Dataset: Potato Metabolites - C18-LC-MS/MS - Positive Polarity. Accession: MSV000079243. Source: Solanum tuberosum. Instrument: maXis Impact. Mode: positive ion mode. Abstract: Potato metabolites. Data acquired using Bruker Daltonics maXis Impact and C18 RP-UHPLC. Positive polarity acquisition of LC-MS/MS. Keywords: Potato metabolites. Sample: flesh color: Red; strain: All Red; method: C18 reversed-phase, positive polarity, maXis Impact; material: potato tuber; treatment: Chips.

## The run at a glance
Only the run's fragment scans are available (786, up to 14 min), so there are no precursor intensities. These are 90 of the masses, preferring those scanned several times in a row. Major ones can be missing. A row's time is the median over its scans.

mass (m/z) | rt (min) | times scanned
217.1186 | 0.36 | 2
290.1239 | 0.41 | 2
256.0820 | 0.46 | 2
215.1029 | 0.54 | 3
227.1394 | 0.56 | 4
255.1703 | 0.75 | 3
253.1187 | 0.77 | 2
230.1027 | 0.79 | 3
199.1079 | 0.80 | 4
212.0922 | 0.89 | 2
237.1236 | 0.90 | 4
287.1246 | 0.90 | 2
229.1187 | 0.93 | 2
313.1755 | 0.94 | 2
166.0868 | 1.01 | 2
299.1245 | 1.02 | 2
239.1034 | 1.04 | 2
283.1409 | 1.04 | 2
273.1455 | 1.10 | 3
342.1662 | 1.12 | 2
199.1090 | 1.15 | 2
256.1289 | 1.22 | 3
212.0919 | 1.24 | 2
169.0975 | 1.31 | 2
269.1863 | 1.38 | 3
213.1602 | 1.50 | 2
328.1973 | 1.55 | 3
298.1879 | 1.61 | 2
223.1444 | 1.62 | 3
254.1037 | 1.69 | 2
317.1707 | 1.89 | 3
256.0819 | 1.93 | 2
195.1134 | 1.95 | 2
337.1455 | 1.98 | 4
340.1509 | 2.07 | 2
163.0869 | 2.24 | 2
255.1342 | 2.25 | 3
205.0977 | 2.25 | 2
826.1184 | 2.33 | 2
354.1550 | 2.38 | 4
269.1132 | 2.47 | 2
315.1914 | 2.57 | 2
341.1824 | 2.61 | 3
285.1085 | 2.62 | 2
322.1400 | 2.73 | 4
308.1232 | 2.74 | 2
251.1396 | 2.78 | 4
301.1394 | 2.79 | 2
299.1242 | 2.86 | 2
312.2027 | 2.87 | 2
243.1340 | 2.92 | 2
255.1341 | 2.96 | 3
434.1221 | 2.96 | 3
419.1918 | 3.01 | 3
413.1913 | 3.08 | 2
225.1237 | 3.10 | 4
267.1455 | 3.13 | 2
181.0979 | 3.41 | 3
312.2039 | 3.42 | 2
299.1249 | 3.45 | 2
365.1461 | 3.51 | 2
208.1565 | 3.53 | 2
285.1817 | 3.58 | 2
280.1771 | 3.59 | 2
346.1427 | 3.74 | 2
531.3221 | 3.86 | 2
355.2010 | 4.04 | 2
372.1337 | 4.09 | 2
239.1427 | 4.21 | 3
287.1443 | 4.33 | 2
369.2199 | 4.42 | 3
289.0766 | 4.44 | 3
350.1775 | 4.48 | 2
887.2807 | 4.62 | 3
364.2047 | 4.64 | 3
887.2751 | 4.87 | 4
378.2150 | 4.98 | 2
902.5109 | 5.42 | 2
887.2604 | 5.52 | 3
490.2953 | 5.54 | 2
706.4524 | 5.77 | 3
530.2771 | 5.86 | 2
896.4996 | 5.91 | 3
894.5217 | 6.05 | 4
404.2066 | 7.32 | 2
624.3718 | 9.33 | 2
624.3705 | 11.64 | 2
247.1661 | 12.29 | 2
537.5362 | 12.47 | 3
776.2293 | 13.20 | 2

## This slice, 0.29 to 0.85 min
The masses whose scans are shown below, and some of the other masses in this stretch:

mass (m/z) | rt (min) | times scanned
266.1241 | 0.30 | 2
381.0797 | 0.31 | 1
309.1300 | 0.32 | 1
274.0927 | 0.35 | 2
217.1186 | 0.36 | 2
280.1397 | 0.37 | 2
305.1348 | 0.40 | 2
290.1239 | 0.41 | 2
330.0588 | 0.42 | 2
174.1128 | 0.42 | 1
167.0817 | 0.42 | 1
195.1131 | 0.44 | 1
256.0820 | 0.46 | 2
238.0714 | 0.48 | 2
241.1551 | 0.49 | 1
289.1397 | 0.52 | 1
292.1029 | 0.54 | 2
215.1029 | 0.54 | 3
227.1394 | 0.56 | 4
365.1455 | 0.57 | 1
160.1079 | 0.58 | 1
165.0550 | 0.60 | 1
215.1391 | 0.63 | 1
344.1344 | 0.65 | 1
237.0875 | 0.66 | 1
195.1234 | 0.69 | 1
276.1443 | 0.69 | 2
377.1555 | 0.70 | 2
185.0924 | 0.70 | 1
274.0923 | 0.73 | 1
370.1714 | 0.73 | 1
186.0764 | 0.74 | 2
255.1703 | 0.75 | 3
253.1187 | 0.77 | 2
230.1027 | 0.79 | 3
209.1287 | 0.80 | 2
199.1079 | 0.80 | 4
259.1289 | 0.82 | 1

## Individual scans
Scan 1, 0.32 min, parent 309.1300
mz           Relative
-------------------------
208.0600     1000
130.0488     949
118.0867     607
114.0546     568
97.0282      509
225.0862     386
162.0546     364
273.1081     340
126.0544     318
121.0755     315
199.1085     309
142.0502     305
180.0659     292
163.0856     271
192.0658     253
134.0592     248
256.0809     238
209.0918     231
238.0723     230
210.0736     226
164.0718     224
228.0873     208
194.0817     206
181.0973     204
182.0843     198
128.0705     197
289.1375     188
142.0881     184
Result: Ion C11H21N2O8+, likely [M+H]+ of C11H20N2O8; structure open.
Structure candidates for C11H20N2O8 [M+H]+, most likely first:
NC(=O)CCC(NCC(=O)C(O)C(O)C(O)CO)C(=O)O 31%
something else 69%
Fragment ions:
273.1081 C11H17N2O6+ loss of 2 H2O
256.0809 C11H14NO6+ loss of 2 H2O + NH3
238.0723 C11H12NO5+
228.0873 C10H14NO5+
225.0862 C10H13N2O4+
209.0918 C10H13N2O3+
208.0600 C10H10NO4+
199.1085 C9H15N2O3+
194.0817 C10H12NO3+
192.0658 C10H10NO3+
181.0973 C9H13N2O2+
180.0659 C9H10NO3+
163.0856 C9H11N2O+
162.0546 C9H8NO2+
142.0502 C6H8NO3+
134.0592 C8H8NO+
130.0488 C5H8NO3+
128.0705 C6H10NO2+
126.0544 C6H8NO2+
121.0755 C7H9N2+
118.0867 C5H12NO2+
114.0546 C5H8NO2+
97.0282 C5H5O2+

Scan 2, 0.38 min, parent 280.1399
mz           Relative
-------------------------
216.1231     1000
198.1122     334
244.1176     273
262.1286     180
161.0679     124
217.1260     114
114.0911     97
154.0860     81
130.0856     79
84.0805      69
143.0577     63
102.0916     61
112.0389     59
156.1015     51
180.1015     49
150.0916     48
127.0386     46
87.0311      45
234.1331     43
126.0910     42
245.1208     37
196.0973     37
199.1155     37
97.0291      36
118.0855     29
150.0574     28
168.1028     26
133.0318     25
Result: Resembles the [M+H]+ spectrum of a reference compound (CC(C)(C)C(N)C(=O)OCC(=O)C(O)C(O)C(O)CO, m/z 294.1547); the precursor differs by -CH2. That gives C11H21NO7 ([M+H]+). The scaffold is a hypothesis.
Fragment ions:
262.1286 C11H20NO6+ loss of H2O
244.1176 C11H18NO5+ loss of 2 H2O
234.1331 C10H20NO5+ loss of CH2O2
216.1231 C10H18NO4+ loss of CH2O2 + H2O
198.1122 C10H16NO3+
196.0973 C10H14NO3+
168.1028 C9H14NO2+
156.1015 C8H14NO2+
154.0860 C8H12NO2+
150.0916 C9H12NO+
130.0856 C6H12NO2+
118.0855 C5H12NO2+
114.0911 C6H12NO+
102.0916 C5H12NO+
97.0291 C5H5O2+
84.0805 C5H10N+

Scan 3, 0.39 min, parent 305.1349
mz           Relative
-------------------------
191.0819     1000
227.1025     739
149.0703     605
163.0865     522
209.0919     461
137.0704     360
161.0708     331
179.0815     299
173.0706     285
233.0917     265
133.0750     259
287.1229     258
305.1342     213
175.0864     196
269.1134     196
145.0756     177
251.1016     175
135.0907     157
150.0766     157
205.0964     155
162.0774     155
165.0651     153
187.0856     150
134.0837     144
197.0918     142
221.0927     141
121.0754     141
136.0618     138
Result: [M+H]+ of C12H20N2O7. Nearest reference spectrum Deoxyfructosazine, OC(CO)C(O)C(O)c1cnc(CC(O)C(O)CO)cn1; the fit is partial, so an isomer is as likely.
Fragment ions:
305.1342 C12H21N2O7+ precursor
287.1229 C12H19N2O6+ loss of H2O
269.1134 C12H17N2O5+ loss of 2 H2O
233.0917 C12H13N2O3+
227.1025 C10H15N2O4+ loss of C2H6O3
209.0919 C10H13N2O3+
191.0819 C10H11N2O2+
187.0856 C11H11N2O+
179.0815 C9H11N2O2+
175.0864 C10H11N2O+
173.0706 C10H9N2O+
165.0651 C8H9N2O2+
163.0865 C9H11N2O+
161.0708 C9H9N2O+
150.0766 C5H12NO4+
149.0703 C8H9N2O+
145.0756 C9H9N2+
137.0704 C7H9N2O+
136.0618 C7H8N2O+•
135.0907 C8H11N2+
134.0837 C8H10N2+•
133.0750 C8H9N2+
121.0754 C7H9N2+

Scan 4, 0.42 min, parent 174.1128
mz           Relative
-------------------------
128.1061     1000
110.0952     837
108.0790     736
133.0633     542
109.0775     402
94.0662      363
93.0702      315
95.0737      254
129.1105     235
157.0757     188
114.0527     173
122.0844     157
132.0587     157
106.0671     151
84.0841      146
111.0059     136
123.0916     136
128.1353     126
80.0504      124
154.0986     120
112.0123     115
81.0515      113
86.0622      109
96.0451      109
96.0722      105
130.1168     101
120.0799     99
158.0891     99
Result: Ion C8H16NO3+, likely [M+H]+ of C8H15NO3; structure open.

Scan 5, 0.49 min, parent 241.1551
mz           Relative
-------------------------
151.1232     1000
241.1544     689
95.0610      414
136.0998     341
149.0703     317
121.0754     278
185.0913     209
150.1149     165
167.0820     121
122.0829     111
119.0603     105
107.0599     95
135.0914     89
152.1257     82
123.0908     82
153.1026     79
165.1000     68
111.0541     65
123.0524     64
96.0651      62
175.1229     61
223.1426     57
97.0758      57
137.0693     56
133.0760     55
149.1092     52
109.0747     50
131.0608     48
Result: Ion C12H21N2O3+, likely [M+H]+ of C12H20N2O3; structure open.
Fragment ions:
241.1544 C12H21N2O3+ precursor
223.1426 C12H19N2O2+ loss of H2O
185.0913 C8H13N2O3+ loss of C4H8
175.1229 C11H15N2+
167.0820 C8H11N2O2+ loss of C4H10O
153.1026 C8H13N2O+ loss of C4H8O2
151.1232 C9H15N2+ loss of C3H6O3
150.1149 C9H14N2+•
136.0998 C8H12N2+•
135.0914 C8H11N2+
131.0608 C8H7N2+
123.0908 C7H11N2+
122.0829 C7H10N2+•
121.0754 C7H9N2+
119.0603 C7H7N2+
111.0541 C5H7N2O+
107.0599 C6H7N2+
97.0758 C5H9N2+
95.0610 C5H7N2+

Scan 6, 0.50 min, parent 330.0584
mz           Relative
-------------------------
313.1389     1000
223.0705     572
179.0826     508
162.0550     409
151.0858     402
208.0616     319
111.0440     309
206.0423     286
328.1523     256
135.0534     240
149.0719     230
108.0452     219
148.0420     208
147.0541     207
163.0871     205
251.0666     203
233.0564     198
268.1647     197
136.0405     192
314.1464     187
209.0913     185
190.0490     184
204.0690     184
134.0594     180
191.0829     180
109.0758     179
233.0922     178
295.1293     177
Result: Best ion formula, uncertain: C11H17KNO8+. This ion alone may not settle the call.

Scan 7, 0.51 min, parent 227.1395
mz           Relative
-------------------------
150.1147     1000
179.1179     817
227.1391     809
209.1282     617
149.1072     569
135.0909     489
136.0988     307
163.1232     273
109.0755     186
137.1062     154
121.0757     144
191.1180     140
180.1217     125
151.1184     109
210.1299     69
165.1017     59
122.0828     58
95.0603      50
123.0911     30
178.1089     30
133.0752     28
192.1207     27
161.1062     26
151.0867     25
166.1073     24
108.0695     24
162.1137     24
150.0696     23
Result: Ion C11H19N2O3+, likely [M+H]+ of C11H18N2O3; structure open.
Fragment ions:
227.1391 C11H19N2O3+ precursor
209.1282 C11H17N2O2+ loss of H2O
191.1180 C11H15N2O+ loss of 2 H2O
179.1179 C10H15N2O+ loss of CH4O2
165.1017 C9H13N2O+ loss of C2H6O2
163.1232 C10H15N2+ loss of CH2O2 + H2O
150.1147 C9H14N2+•
149.1072 C9H13N2+ loss of C2H6O3
137.1062 C8H13N2+ loss of C3H6O3
136.0988 C8H12N2+•
135.0909 C8H11N2+ loss of C3H8O3
121.0757 C7H9N2+
109.0755 C6H9N2+
95.0603 C5H7N2+

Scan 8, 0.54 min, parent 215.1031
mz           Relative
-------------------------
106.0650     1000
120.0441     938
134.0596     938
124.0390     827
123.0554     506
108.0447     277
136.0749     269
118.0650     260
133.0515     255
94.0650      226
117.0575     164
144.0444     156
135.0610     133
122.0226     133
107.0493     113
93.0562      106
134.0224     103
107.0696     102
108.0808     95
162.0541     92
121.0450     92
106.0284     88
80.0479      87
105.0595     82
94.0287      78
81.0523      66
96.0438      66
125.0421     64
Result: Ion C9H15N2O4+, likely [M+H]+ of C9H14N2O4; structure open.
Fragment ions:
162.0541 C9H8NO2+ loss of 2 H2O + NH3
144.0444 C9H6NO+
136.0749 C8H10NO+ loss of CH5NO3
134.0596 C8H8NO+
134.0224 C7H4NO2+
133.0515 C8H7NO+•
124.0390 C6H6NO2+ loss of C3H9NO2
123.0554 C6H7N2O+ loss of C3H8O3
122.0226 C6H4NO2+
120.0441 C7H6NO+
118.0650 C8H8N+
117.0575 C8H7N+•
108.0808 C7H10N+
108.0447 C6H6NO+
107.0493 C7H7O+
106.0650 C7H8N+
106.0284 C6H4NO+
96.0438 C5H6NO+
94.0650 C6H8N+
94.0287 C5H4NO+
93.0562 C6H7N+•

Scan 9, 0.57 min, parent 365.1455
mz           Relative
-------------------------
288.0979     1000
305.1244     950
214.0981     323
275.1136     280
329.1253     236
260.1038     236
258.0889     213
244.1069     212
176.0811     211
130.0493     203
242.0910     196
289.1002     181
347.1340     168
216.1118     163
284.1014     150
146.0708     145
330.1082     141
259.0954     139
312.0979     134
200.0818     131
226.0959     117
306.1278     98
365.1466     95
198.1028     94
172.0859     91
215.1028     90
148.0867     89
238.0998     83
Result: Ion C16H21N4O6+, likely [M+H]+ of C16H20N4O6; structure open.
Fragment ions:
365.1466 C16H21N4O6+ precursor
347.1340 C16H19N4O5+ loss of H2O
330.1082 C16H16N3O5+ loss of H2O + NH3
329.1253 C16H17N4O4+ loss of 2 H2O
312.0979 C16H14N3O4+ loss of 2 H2O + NH3
305.1244 C14H17N4O4+ loss of C2H4O2
288.0979 C14H14N3O4+ loss of C2H7NO2
284.1014 C15H14N3O3+
275.1136 C13H15N4O3+ loss of C3H6O3
260.1038 C13H14N3O3+
244.1069 C13H14N3O2+
242.0910 C13H12N3O2+
226.0959 C13H12N3O+
216.1118 C12H14N3O+
214.0981 C12H12N3O+
200.0818 C11H10N3O+
198.1028 C12H12N3+
176.0811 C9H10N3O+
172.0859 C10H10N3+
148.0867 C8H10N3+
146.0708 C8H8N3+
130.0493 C5H8NO3+

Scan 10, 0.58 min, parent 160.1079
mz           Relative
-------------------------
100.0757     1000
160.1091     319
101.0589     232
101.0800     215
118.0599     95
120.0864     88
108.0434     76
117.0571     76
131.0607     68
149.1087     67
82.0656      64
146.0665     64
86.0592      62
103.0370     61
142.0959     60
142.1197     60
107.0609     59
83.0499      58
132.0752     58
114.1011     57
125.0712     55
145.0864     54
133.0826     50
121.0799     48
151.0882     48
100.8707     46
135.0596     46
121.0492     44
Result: Ion C6H14N3O2+, likely [M+H]+ of C6H13N3O2; structure open.
Structure candidates for C6H13N3O2 [M+H]+, most likely first:
delta-guanidinovaleric acid, N=C(N)NCCCCC(=O)O 19%
something else 81%
Fragment ions:
160.1091 C6H14N3O2+ precursor
125.0712 C6H9N2O+ loss of H2O + NH3
118.0599 C3H8N3O2+ loss of C3H6
107.0609 C6H7N2+ loss of 2 H2O + NH3
101.0589 C5H9O2+ loss of CH5N3
100.0757 C5H10NO+ loss of CH4N2O
86.0592 C4H8NO+ loss of C2H6N2O
83.0499 C5H7O+ loss of CH7N3O
82.0656 C5H8N+ loss of CH6N2O2

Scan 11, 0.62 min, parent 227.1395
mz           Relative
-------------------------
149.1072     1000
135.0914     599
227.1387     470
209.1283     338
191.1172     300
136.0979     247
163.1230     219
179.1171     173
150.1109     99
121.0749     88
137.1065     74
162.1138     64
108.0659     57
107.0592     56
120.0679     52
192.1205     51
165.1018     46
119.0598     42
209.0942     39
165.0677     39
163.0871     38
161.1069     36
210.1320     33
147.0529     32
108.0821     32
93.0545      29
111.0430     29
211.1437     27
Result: Ion C11H19N2O3+, likely [M+H]+ of C11H18N2O3; structure open.
Fragment ions:
227.1387 C11H19N2O3+ precursor
209.1283 C11H17N2O2+ loss of H2O
191.1172 C11H15N2O+ loss of 2 H2O
179.1171 C10H15N2O+ loss of CH4O2
165.1018 C9H13N2O+ loss of C2H6O2
163.1230 C10H15N2+ loss of CH2O2 + H2O
149.1072 C9H13N2+ loss of C2H6O3
137.1065 C8H13N2+ loss of C3H6O3
136.0979 C5H14NO3+ loss of C6H5N
135.0914 C8H11N2+ loss of C3H8O3
121.0749 C7H9N2+
119.0598 C7H7N2+
108.0659 C3H10NO3+
107.0592 C6H7N2+

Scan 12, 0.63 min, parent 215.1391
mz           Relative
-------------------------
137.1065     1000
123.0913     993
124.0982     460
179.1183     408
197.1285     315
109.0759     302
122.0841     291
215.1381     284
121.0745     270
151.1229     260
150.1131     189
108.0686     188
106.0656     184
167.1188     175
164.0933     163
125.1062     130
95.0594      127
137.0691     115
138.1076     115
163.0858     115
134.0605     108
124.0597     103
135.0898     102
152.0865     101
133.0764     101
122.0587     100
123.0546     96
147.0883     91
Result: Ion C10H19N2O3+, likely [M+H]+ of C10H18N2O3; structure open.
Fragment ions:
215.1381 C10H19N2O3+ precursor
197.1285 C10H17N2O2+ loss of H2O
179.1183 C10H15N2O+ loss of 2 H2O
167.1188 C9H15N2O+ loss of CH4O2
164.0933 C9H12N2O+•
163.0858 C9H11N2O+
151.1229 C9H15N2+ loss of CH2O2 + H2O
150.1131 C6H16NO3+ loss of C4H3N
137.1065 C8H13N2+ loss of C2H6O3
134.0605 C8H8NO+
133.0764 C8H9N2+
125.1062 C7H13N2+ loss of C3H6O3
123.0913 C7H11N2+ loss of C3H8O3
122.0841 C7H10N2+•
122.0587 C7H8NO+
109.0759 C6H9N2+
108.0686 C6H8N2+•
106.0656 C7H8N+
95.0594 C5H7N2+

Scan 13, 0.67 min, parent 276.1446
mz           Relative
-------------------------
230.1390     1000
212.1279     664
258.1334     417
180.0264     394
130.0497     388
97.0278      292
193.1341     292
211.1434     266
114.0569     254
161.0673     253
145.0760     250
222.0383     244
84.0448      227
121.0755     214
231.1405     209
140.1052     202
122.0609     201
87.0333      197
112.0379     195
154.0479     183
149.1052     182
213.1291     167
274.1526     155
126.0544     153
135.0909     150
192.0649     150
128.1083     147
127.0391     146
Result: Best ion formula, uncertain: C12H22NO6+.
Structure candidates for C12H21NO6 [M+H]+, most likely first:
2-(4-carboxyhexylamino)pentanedioic acid, CCC(CCCNC(CCC(=O)O)C(=O)O)C(=O)O 15%
something else 85%
Fragment ions:
258.1334 C12H20NO5+ loss of H2O
230.1390 C11H20NO4+ loss of CH2O2
212.1279 C11H18NO3+ loss of CH2O2 + H2O
192.0649 C10H10NO3+
130.0497 C5H8NO3+
127.0391 C6H7O3+
126.0544 C6H8NO2+
122.0609 C7H8NO+
97.0278 C5H5O2+
84.0448 C4H6NO+

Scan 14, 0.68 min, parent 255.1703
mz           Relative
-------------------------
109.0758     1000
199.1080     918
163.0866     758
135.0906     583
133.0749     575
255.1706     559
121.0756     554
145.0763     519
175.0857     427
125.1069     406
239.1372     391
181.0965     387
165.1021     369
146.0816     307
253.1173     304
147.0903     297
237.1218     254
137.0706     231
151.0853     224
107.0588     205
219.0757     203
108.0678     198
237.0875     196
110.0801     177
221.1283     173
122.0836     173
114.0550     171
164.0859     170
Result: Neutral losses: C4H8 to 199.1080. Fragments with one fitting formula: 146.0816 C6H12NO3+, 125.1069 C7H13N2+, 121.0756 C7H9N2+, 114.0550 C5H8NO2+, 109.0758 C6H9N2+. Formula candidates: C13H23N2O3+, score 0.43.

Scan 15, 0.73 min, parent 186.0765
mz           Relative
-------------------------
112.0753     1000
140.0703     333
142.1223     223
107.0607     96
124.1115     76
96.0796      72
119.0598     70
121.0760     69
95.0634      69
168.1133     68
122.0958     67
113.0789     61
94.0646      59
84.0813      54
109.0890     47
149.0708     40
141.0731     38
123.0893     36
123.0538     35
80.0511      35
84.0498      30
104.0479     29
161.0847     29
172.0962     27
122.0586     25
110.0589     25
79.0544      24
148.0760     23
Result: Ion C8H12NO4+, likely [M+H]+ of C8H11NO4; structure open.
Fragment ions:
140.0703 C7H10NO2+ loss of CH2O2
112.0753 C6H10NO+ loss of C2H2O3
96.0796 C6H10N+ loss of C2H2O4
94.0646 C6H8N+ loss of C2H4O4
84.0813 C5H10N+

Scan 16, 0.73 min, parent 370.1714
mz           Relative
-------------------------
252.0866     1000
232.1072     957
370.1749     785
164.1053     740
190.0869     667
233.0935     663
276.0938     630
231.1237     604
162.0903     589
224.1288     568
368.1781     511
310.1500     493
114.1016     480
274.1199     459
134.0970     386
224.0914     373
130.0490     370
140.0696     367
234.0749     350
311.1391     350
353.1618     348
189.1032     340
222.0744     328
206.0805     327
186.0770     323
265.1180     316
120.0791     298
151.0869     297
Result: Neutral losses: C2H4O2 to 310.1500. Fragments with one fitting formula: 134.0970 C9H12N+, 114.1016 C5H12N3+.

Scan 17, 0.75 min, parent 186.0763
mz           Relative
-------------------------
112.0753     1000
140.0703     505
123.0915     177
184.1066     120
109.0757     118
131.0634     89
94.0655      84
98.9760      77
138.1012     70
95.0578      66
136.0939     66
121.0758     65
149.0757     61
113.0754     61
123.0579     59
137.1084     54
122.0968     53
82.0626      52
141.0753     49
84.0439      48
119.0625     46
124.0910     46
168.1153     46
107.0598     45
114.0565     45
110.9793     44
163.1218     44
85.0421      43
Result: Ion C8H12NO4+, likely [M+H]+ of C8H11NO4; structure open.
Fragment ions:
140.0703 C7H10NO2+ loss of CH2O2
112.0753 C6H10NO+ loss of C2H2O3
94.0655 C6H8N+ loss of C2H4O4
84.0439 C4H6NO+

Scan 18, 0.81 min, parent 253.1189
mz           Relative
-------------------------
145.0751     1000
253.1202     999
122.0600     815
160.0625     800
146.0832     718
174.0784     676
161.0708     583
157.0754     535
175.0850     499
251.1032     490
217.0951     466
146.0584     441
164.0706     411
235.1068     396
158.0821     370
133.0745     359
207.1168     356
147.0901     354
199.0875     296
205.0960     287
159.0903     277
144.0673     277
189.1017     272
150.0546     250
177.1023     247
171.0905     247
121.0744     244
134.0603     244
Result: Ion C12H17N2O4+, likely [M+H]+ of C12H16N2O4; structure open.
Fragment ions:
253.1202 C12H17N2O4+ precursor
235.1068 C12H15N2O3+ loss of H2O
205.0960 C11H13N2O2+ loss of CH4O2
199.0875 C12H11N2O+ loss of 3 H2O
189.1017 C11H13N2O+ loss of CH2O2 + H2O
177.1023 C10H13N2O+ loss of C2H4O3
174.0784 C10H10N2O+•
171.0905 C11H11N2+
164.0706 C9H10NO2+ loss of C3H7NO2
161.0708 C9H9N2O+ loss of C3H8O3
160.0625 C9H8N2O+•
159.0903 C10H11N2+ loss of C2H6O4
158.0821 C7H12NO3+ loss of C5H5NO
157.0754 C10H9N2+
150.0546 C8H8NO2+
146.0832 C9H10N2+•
145.0751 C9H9N2+
144.0673 C9H8N2+•
134.0603 C8H8NO+
122.0600 C7H8NO+

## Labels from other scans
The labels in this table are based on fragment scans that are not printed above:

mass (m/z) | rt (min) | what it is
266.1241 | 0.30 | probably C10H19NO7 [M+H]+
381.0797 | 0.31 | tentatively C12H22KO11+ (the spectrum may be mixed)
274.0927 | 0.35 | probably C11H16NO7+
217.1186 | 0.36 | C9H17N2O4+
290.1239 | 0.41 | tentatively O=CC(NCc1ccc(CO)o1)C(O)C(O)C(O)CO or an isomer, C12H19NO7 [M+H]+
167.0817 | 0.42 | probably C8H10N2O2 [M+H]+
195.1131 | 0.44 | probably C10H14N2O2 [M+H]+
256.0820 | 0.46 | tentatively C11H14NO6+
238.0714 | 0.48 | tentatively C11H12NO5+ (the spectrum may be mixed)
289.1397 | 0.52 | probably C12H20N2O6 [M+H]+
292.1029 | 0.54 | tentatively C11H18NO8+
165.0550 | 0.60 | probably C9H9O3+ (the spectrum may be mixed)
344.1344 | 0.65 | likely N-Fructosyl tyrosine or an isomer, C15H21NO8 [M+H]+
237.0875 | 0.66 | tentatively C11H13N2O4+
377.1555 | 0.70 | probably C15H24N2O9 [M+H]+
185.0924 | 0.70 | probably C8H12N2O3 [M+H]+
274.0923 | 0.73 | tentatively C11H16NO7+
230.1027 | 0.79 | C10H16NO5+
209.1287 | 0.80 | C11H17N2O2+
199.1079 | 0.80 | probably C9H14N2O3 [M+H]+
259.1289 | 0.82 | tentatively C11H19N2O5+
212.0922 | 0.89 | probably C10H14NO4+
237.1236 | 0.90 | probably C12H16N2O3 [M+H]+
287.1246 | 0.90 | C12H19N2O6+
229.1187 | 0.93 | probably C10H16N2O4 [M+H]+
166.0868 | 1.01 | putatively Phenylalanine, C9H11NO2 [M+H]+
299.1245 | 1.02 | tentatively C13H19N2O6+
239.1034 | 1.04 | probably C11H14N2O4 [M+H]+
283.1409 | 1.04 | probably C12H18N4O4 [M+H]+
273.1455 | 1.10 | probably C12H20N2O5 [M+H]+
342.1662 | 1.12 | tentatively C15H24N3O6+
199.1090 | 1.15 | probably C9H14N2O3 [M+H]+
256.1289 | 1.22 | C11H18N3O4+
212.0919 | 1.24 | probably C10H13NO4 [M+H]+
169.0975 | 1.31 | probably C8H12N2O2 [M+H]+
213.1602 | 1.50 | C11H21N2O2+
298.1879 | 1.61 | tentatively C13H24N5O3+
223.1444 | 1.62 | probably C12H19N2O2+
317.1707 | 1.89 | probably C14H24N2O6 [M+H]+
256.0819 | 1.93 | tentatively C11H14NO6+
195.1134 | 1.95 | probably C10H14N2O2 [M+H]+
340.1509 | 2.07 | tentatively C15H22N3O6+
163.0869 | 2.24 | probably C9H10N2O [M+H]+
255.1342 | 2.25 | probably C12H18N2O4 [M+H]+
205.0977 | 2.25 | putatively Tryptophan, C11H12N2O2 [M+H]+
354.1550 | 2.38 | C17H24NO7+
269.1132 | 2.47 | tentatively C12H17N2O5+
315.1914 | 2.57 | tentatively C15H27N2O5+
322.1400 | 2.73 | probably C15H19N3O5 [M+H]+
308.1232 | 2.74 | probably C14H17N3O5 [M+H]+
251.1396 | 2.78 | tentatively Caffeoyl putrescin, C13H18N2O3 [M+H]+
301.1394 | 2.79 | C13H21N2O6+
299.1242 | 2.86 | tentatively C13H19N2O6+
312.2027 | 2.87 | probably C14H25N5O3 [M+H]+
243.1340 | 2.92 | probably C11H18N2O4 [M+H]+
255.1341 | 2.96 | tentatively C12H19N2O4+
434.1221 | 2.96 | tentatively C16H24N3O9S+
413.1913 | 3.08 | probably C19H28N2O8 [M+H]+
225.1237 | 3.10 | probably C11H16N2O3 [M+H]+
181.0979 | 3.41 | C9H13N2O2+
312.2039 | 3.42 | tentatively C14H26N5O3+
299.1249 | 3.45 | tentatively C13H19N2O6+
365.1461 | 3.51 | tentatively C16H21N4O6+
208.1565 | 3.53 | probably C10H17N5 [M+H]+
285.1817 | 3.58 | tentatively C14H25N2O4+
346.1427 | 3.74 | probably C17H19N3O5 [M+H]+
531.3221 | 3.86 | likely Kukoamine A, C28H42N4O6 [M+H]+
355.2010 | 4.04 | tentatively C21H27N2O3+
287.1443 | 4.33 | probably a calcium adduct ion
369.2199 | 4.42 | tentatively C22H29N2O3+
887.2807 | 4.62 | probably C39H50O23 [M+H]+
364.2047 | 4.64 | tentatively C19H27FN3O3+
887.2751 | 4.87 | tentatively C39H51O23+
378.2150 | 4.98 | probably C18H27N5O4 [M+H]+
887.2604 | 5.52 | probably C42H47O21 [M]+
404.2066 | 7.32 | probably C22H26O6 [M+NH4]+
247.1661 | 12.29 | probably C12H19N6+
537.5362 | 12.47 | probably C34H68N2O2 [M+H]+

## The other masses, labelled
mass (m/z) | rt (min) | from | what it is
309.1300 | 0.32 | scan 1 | probably C11H20N2O8 [M+H]+
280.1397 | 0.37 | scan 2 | probably C11H21NO7 [M+H]+
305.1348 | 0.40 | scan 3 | tentatively Deoxyfructosazine or an isomer, C12H20N2O7 [M+H]+
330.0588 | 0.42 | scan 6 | tentatively C11H17KNO8+
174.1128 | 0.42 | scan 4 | probably C8H15NO3 [M+H]+
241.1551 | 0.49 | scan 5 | probably C12H20N2O3 [M+H]+
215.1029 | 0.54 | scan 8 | probably C9H14N2O4 [M+H]+
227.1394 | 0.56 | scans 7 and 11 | probably C11H18N2O3 [M+H]+
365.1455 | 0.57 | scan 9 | probably C16H20N4O6 [M+H]+
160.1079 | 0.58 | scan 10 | probably C6H13N3O2 [M+H]+
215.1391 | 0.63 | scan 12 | probably C10H18N2O3 [M+H]+
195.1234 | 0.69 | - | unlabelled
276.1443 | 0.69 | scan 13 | tentatively C12H22NO6+
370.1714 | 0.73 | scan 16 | unlabelled
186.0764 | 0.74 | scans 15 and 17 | probably C8H11NO4 [M+H]+
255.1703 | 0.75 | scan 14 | unlabelled
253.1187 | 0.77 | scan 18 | probably C12H16N2O4 [M+H]+
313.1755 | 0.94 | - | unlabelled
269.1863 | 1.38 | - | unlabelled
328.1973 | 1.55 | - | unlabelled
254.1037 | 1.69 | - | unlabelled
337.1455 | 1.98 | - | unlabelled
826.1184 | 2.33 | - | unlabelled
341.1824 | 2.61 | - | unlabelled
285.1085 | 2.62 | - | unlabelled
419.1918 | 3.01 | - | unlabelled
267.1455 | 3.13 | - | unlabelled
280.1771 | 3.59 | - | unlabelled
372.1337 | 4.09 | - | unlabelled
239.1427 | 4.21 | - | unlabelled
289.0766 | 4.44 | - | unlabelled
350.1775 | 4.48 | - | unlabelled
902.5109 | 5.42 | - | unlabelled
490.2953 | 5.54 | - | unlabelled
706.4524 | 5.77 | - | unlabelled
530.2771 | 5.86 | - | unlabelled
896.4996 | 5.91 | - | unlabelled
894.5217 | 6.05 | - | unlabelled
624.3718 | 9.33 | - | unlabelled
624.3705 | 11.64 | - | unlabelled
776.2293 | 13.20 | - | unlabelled